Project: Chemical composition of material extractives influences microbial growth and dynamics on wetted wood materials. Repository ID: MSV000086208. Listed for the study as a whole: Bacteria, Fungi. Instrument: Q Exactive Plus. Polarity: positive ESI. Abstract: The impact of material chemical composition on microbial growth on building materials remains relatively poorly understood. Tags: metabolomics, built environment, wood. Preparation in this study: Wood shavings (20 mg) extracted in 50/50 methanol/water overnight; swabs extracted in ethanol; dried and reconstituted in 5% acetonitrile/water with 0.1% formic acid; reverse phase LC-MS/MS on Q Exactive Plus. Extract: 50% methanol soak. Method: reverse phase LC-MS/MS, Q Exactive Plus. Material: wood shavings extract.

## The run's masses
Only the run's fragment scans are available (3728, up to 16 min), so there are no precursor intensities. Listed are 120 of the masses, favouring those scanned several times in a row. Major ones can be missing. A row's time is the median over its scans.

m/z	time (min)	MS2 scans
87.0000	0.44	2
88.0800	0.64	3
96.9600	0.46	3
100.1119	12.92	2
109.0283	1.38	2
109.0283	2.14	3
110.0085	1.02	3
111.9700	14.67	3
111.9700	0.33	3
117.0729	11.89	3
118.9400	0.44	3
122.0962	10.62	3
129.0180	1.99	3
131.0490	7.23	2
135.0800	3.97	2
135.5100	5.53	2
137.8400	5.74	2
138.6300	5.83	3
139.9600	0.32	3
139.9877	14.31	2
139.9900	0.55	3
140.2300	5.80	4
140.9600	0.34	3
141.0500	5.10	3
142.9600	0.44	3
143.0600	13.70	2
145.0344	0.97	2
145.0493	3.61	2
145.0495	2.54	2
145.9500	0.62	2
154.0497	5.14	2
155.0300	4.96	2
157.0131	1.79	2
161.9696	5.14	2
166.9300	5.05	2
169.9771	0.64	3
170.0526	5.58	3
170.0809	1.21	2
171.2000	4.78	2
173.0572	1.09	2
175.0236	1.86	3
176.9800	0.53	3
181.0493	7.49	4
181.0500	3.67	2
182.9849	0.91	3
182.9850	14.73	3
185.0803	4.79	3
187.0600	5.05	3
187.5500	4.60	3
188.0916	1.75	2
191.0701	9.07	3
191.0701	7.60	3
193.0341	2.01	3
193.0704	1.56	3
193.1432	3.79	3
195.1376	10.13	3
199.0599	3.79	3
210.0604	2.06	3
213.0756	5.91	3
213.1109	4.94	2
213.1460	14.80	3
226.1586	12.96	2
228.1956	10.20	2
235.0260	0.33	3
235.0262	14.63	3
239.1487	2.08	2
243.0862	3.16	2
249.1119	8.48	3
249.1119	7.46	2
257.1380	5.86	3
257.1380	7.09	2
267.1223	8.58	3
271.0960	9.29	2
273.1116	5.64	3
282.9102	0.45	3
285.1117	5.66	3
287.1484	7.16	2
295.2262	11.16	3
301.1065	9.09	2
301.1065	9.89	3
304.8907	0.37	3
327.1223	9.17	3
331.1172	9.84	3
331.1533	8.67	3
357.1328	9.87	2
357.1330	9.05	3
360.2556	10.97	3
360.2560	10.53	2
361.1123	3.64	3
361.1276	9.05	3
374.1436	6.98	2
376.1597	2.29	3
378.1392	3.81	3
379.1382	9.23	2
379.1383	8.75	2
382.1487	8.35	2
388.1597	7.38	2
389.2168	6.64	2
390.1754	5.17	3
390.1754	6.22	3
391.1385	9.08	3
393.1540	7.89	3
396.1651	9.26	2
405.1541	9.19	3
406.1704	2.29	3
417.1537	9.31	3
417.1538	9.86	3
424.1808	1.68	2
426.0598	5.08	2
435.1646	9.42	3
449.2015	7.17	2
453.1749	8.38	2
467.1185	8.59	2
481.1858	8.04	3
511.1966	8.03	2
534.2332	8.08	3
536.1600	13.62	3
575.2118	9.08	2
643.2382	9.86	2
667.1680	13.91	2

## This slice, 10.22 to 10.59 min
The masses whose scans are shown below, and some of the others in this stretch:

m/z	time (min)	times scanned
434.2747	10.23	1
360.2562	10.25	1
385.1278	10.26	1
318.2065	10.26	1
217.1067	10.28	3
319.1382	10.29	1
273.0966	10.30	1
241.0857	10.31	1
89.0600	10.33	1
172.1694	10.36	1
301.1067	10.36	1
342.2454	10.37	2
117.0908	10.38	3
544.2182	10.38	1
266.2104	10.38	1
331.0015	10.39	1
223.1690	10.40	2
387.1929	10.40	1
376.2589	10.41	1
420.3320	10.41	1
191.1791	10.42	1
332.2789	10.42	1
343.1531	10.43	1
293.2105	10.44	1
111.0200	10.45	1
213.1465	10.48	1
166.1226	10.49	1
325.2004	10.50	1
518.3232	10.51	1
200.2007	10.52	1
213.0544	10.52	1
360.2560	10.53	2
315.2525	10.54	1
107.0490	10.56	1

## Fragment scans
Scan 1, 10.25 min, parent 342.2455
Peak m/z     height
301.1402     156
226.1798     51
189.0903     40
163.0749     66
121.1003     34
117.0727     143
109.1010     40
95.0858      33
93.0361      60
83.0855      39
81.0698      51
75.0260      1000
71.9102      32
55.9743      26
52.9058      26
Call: Tentative composition C19H36NO2S+. This ion alone may not settle the call.
Assigned peaks:
- 226.1798 C13H24NO2+
- 163.0749 C10H11O2+
- 117.0727 C6H13S+
- 109.1010 C8H13+
- 93.0361 C3H9OS+
- 81.0698 C6H9+
- 75.0260 C3H7S+

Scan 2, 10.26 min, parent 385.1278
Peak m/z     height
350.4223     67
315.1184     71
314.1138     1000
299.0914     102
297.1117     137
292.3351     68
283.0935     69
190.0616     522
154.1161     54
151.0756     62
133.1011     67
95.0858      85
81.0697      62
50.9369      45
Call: Tentative composition C21H21O7+.
Assigned peaks:
- 314.1138 C18H18O5+•
- 299.0914 C17H15O5+
- 297.1117 C18H17O4+
- 190.0616 C11H10O3+•
- 151.0756 C9H11O2+
- 133.1011 C10H13+
- 95.0858 C7H11+
- 81.0697 C6H9+

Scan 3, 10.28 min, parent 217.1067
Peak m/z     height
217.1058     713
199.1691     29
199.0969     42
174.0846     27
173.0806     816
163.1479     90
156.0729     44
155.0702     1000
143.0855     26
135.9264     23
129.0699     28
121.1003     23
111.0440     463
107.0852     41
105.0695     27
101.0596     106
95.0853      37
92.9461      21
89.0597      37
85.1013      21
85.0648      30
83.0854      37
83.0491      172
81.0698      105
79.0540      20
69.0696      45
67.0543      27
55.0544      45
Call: [M+H]+ of C10H16O5; best candidate, uncertain: Lactone G (AA-DEG), O=C1CCCCC(=O)OCCOCCO1.
Assigned peaks:
- 217.1058 C10H17O5+ (precursor)
- 199.0969 C10H15O4+
- 173.0806 C8H13O4+
- 155.0702 C8H11O3+
- 111.0440 C6H7O2+
- 107.0852 C8H11+
- 101.0596 C5H9O2+
- 83.0491 C5H7O+
- 81.0698 C6H9+
- 69.0696 C5H9+
- 55.0544 C4H7+
Chance of each structure for C10H16O5 [M+H]+:
- Lactone G (AA-DEG), O=C1CCCCC(=O)OCCOCCO1 (60%)
- none of these (40%)

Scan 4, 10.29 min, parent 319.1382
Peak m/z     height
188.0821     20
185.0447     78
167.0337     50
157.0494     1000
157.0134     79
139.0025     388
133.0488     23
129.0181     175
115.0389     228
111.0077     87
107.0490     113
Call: Level 2: Acetyltriethyl citrate | C14H22O8 | [M+H]+ | CCOC(=O)CC(CC(=O)OCC)(OC(C)=O)C(=O)OCC Isomers are not excluded.
Assigned peaks:
- 185.0447 C8H9O5+
- 167.0337 C8H7O4+
- 157.0494 C7H9O4+
- 157.0134 C6H5O5+
- 129.0181 C5H5O4+
- 115.0389 C5H7O3+

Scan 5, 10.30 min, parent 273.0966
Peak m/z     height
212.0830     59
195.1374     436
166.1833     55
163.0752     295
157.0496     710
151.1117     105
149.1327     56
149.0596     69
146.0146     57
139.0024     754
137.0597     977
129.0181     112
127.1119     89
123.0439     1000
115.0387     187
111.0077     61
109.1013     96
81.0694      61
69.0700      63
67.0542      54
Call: Ion formula C12H17O7+; adduct and structure open.
Assigned peaks:
- 163.0752 C10H11O2+
- 157.0496 C7H9O4+
- 151.1117 C10H15O+
- 149.0596 C9H9O2+
- 137.0597 C8H9O2+
- 129.0181 C5H5O4+
- 127.1119 C8H15O+
- 123.0439 C7H7O2+
- 115.0387 C5H7O3+
- 111.0077 C5H3O3+
- 109.1013 C8H13+
- 81.0694 C6H9+
- 69.0700 C5H9+
- 67.0542 C5H7+
Chance of each structure:
- C=CCOC(=O)CC(O)(CC(=O)OCC=C)C(=O)O as [M+H]+ (18%)
- CCOC(=O)CC(O)(CC(=O)OC(C)=O)C(=O)OCC as [M+H-H2O]+ (4%)
- none of these (78%)

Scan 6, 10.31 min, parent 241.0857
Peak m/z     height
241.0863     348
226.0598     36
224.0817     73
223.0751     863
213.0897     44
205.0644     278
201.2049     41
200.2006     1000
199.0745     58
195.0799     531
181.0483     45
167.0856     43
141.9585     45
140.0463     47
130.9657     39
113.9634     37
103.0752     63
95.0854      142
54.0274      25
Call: Ion C15H13O3+, likely [M+H]+ of C15H12O3; structure open.
Assigned peaks:
- 241.0863 C15H13O3+ (precursor)
- 223.0751 C15H11O2+
- 213.0897 C14H13O2+
- 205.0644 C15H9O+
- 199.0745 C13H11O2+
- 195.0799 C14H11O+
- 167.0856 C13H11+

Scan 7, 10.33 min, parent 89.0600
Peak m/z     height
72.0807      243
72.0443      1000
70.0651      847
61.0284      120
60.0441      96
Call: Losses from the precursor: C2H4 to 61.0284. By mass alone: 61.0284 C2H5O2+, 60.0441 C2H6NO+. No confident formula. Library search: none.

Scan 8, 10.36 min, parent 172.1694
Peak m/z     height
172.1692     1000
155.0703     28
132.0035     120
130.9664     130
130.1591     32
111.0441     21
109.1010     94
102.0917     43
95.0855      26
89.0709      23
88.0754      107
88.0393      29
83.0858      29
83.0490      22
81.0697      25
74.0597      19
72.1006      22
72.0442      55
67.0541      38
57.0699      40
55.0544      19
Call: Ion C10H22NO+, likely [M+H]+ of C10H21NO; structure open.
Assigned peaks:
- 172.1692 C10H22NO+ (precursor)
- 130.1591 C8H20N+
- 109.1010 C8H13+
- 102.0917 C5H12NO+
- 95.0855 C7H11+
- 88.0754 C4H10NO+
- 83.0858 C6H11+
- 83.0490 C5H7O+
- 81.0697 C6H9+
- 74.0597 C3H8NO+
- 72.0442 C3H6NO+
- 67.0541 C5H7+
- 57.0699 C4H9+
- 55.0544 C4H7+
Chance of each structure for C10H21NO [M+H]+:
- Decanamide, CCCCCCCCCC(N)=O (23%)
- none of these (77%)

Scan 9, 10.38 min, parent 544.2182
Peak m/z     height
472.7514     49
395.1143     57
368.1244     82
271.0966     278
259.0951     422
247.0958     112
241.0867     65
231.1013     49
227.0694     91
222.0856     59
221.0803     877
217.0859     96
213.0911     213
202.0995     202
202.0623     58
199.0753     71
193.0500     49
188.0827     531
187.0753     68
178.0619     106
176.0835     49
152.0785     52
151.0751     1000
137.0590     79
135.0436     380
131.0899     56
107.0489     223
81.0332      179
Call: Ranked ion formulas (unconfirmed): C28H34NO10+ 0.73. Under C28H34NO10+: fragment formulas: 271.0966 C16H15O4+, 259.0951 C15H15O4+, 247.0958 C14H15O4+, 241.0867 C15H13O3+, 231.1013 C14H15O3+, 227.0694 C14H11O3+, 221.0803 C12H13O4+, 217.0859 C13H13O3+, 213.0911 C14H13O2+, 199.0753 C13H11O2+, 193.0500 C10H9O4+, 187.0753 C12H11O2+, 151.0751 C9H11O2+, 137.0590 C8H9O2+, 135.0436 C8H7O2+, 107.0489 C7H7O+, 81.0332 C5H5O+. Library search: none.

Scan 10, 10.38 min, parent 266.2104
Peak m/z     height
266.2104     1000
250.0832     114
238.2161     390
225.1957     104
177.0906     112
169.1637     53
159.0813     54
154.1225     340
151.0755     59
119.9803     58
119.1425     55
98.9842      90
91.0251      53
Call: Losses from the precursor: CO to 238.2161. By mass alone: 154.1225 C9H16NO+. Ranked ion formulas (unconfirmed): C16H28NO2+ 0.19. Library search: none.

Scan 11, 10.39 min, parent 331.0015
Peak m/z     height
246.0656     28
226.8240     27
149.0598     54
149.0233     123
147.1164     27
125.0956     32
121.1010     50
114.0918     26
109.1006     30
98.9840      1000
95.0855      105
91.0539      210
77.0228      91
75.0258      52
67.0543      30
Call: By mass alone: 95.0855 C7H11+, 91.0539 C7H7+, 77.0228 C2H5O3+. No confident formula. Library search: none.

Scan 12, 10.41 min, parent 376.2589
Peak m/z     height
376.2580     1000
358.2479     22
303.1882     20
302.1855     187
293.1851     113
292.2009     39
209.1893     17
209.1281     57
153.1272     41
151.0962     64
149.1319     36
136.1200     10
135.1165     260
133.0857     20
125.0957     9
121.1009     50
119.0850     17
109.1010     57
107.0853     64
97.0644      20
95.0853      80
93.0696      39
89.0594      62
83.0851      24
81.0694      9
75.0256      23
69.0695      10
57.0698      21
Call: Ion formula C21H34N3O3+; adduct and structure open.
Assigned peaks:
- 376.2580 C21H34N3O3+ (precursor)
- 358.2479 C21H32N3O2+
- 302.1855 C17H24N3O2+
- 293.1851 C16H25N2O3+
- 292.2009 C16H26N3O2+
- 209.1893 C14H25O+
- 209.1281 C11H17N2O2+
- 153.1272 C10H17O+
- 149.1319 C11H17+
- 135.1165 C10H15+
- 121.1009 C9H13+
- 119.0850 C9H11+
- 109.1010 C8H13+
- 107.0853 C8H11+
- 97.0644 C6H9O+
- 95.0853 C7H11+
- 93.0696 C7H9+
- 83.0851 C6H11+
- 57.0698 C4H9+

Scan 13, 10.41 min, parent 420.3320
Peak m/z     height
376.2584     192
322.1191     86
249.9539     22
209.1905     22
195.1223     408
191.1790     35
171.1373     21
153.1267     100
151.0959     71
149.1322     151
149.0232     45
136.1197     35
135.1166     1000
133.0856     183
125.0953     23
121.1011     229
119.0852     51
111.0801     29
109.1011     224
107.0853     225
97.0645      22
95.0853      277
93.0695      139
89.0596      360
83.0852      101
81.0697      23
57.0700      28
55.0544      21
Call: Ion C22H46NO6+, likely [M+NH4]+ of C22H42O6; structure open.
Assigned peaks:
- 195.1223 C8H19O5+
- 153.1267 C10H17O+
- 151.0959 C6H15O4+
- 149.1322 C11H17+
- 135.1166 C10H15+
- 121.1011 C9H13+
- 119.0852 C9H11+
- 109.1011 C8H13+
- 107.0853 C8H11+
- 95.0853 C7H11+
- 93.0695 C7H9+
- 83.0852 C6H11+

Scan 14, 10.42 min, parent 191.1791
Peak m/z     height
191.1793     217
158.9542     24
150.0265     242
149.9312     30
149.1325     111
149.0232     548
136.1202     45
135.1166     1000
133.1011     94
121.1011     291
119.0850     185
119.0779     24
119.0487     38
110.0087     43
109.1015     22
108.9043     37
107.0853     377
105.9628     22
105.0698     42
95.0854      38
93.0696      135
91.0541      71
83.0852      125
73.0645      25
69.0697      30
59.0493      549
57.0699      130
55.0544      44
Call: Ion formula C14H23+; adduct and structure open. May be an in-source fragment.
Assigned peaks:
- 191.1793 C14H23+ (precursor)
- 149.1325 C11H17+
- 135.1166 C10H15+
- 133.1011 C10H13+
- 121.1011 C9H13+
- 119.0850 C9H11+
- 107.0853 C8H11+
- 105.0698 C8H9+
- 93.0696 C7H9+
- 91.0541 C7H7+
- 83.0852 C6H11+
- 57.0699 C4H9+
- 55.0544 C4H7+

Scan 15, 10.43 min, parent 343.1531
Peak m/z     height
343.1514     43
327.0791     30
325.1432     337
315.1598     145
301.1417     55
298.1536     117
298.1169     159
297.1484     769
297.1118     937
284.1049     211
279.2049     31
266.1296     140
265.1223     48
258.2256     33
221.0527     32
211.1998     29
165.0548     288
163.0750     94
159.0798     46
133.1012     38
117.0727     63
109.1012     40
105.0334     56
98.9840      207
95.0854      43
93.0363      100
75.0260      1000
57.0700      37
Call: Ion formula C20H23O5+; adduct and structure open.
Assigned peaks:
- 343.1514 C20H23O5+ (precursor)
- 325.1432 C20H21O4+
- 315.1598 C19H23O4+
- 301.1417 C18H21O4+
- 297.1484 C19H21O3+
- 297.1118 C18H17O4+
- 284.1049 C17H16O4+•
- 266.1296 C18H18O2+•
- 265.1223 C18H17O2+
- 165.0548 C9H9O3+
- 163.0750 C10H11O2+
- 159.0798 C11H11O+
- 109.1012 C8H13+
- 105.0334 C7H5O+
- 95.0854 C7H11+
Chance of each structure for C20H24O6 [M+H-H2O]+:
- Sculponeatin A, C=C1C(=O)C23CC1CC(O)C2C12COC4OCC(C)(CCC1OC3=O)C42 (18%)
- none of these (82%)

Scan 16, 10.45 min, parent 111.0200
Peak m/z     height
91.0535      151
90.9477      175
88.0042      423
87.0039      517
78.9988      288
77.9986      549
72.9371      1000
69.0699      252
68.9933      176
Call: No confident formula. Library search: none.

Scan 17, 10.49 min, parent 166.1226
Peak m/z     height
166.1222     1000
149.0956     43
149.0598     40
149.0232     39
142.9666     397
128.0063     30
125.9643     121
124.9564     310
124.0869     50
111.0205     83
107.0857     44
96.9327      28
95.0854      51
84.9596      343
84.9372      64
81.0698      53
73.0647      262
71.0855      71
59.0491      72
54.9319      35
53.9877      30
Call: Ion formula C10H16NO+; adduct and structure open.

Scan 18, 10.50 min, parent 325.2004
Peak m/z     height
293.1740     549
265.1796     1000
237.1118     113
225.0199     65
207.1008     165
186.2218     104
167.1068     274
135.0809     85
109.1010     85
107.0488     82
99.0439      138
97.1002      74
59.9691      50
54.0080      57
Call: Ion C18H29O5+, likely [M+H]+ of C18H28O5; structure open.
Assigned peaks:
- 293.1740 C17H25O4+
- 265.1796 C16H25O3+
- 237.1118 C13H17O4+
- 207.1008 C12H15O3+
- 167.1068 C10H15O2+
- 135.0809 C9H11O+
- 109.1010 C8H13+
- 107.0488 C7H7O+
- 99.0439 C5H7O2+
- 97.1002 C7H13+

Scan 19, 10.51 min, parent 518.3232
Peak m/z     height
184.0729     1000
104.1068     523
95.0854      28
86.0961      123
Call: Level 3: LPC 18:3 | C26H48NO7P | [M+H]+. Double-bond position and branching are not determined.
Assigned peaks:
- 184.0729 C5H15NO4P+
- 104.1068 C5H14NO+
- 86.0961 C5H12N+

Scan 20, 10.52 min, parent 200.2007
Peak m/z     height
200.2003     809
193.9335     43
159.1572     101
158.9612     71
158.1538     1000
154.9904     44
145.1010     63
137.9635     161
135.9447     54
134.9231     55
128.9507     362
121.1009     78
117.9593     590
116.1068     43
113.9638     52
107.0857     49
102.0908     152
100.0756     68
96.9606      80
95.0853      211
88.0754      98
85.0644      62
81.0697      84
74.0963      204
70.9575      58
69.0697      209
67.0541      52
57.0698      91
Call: Ion C12H26NO+, likely [M+H]+ of C12H25NO; structure open. Likely class: Fatty Acyls.
Assigned peaks:
- 200.2003 C12H26NO+ (precursor)
- 158.1538 C9H20NO+
- 116.1068 C6H14NO+
- 107.0857 C8H11+
- 102.0908 C5H12NO+
- 100.0756 C5H10NO+
- 95.0853 C7H11+
- 88.0754 C4H10NO+
- 85.0644 C5H9O+
- 81.0697 C6H9+
- 74.0963 C4H12N+
- 69.0697 C5H9+
- 67.0541 C5H7+
- 57.0698 C4H9+

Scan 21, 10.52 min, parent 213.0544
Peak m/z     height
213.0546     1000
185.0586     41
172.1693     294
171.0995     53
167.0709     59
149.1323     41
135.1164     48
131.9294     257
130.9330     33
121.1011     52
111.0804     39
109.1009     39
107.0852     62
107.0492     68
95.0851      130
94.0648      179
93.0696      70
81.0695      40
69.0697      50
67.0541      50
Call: Losses from the precursor: CO to 185.0586. By mass alone: 107.0492 C7H7O+, 94.0648 C6H8N+. No confident formula. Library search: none.

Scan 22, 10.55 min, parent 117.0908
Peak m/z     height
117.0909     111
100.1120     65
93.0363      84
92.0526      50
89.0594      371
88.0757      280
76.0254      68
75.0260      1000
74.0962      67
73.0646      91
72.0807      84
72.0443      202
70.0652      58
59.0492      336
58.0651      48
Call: Ion formula C6H13O2+; adduct and structure open. This ion alone may not settle the call.

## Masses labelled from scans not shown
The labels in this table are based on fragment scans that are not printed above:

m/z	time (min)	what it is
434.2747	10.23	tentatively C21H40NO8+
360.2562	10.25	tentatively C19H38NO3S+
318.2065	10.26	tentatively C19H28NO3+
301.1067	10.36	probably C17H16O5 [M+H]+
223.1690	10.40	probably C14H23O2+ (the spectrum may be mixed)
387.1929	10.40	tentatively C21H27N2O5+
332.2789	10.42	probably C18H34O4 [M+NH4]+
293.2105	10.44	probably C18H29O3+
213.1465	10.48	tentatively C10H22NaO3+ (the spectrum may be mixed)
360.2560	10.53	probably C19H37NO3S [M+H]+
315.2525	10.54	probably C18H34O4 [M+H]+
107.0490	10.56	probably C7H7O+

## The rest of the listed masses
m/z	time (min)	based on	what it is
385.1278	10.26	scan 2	tentatively C21H21O7+
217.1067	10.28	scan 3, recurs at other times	tentatively Lactone G (AA-DEG), C10H16O5 [M+H]+, usually a lab contaminant (perhaps background, or a peak's tail)
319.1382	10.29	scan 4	putatively Acetyltriethyl citrate, C14H22O8 [M+H]+, usually a lab contaminant
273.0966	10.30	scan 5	C12H17O7+
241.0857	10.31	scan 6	probably C15H12O3 [M+H]+
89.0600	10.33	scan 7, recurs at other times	no label (perhaps background, or a peak's tail)
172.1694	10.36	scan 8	probably C10H21NO [M+H]+
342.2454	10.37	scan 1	tentatively C19H36NO2S+
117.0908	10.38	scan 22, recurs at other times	probably C6H13O2+ (perhaps background, or a peak's tail)
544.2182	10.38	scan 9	no label
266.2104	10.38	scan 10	no label
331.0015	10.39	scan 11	no label
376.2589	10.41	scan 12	C21H34N3O3+
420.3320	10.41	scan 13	probably C22H42O6 [M+NH4]+
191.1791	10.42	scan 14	probably C14H23+
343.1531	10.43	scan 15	C20H23O5+
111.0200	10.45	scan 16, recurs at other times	no label (perhaps background, or a peak's tail)
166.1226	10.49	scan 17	probably C10H16NO+
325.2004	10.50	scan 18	probably C18H28O5 [M+H]+
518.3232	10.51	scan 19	LPC 18:3, C26H48NO7P [M+H]+
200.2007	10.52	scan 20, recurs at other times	probably C12H25NO [M+H]+ (perhaps background, or a peak's tail)
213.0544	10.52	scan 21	no label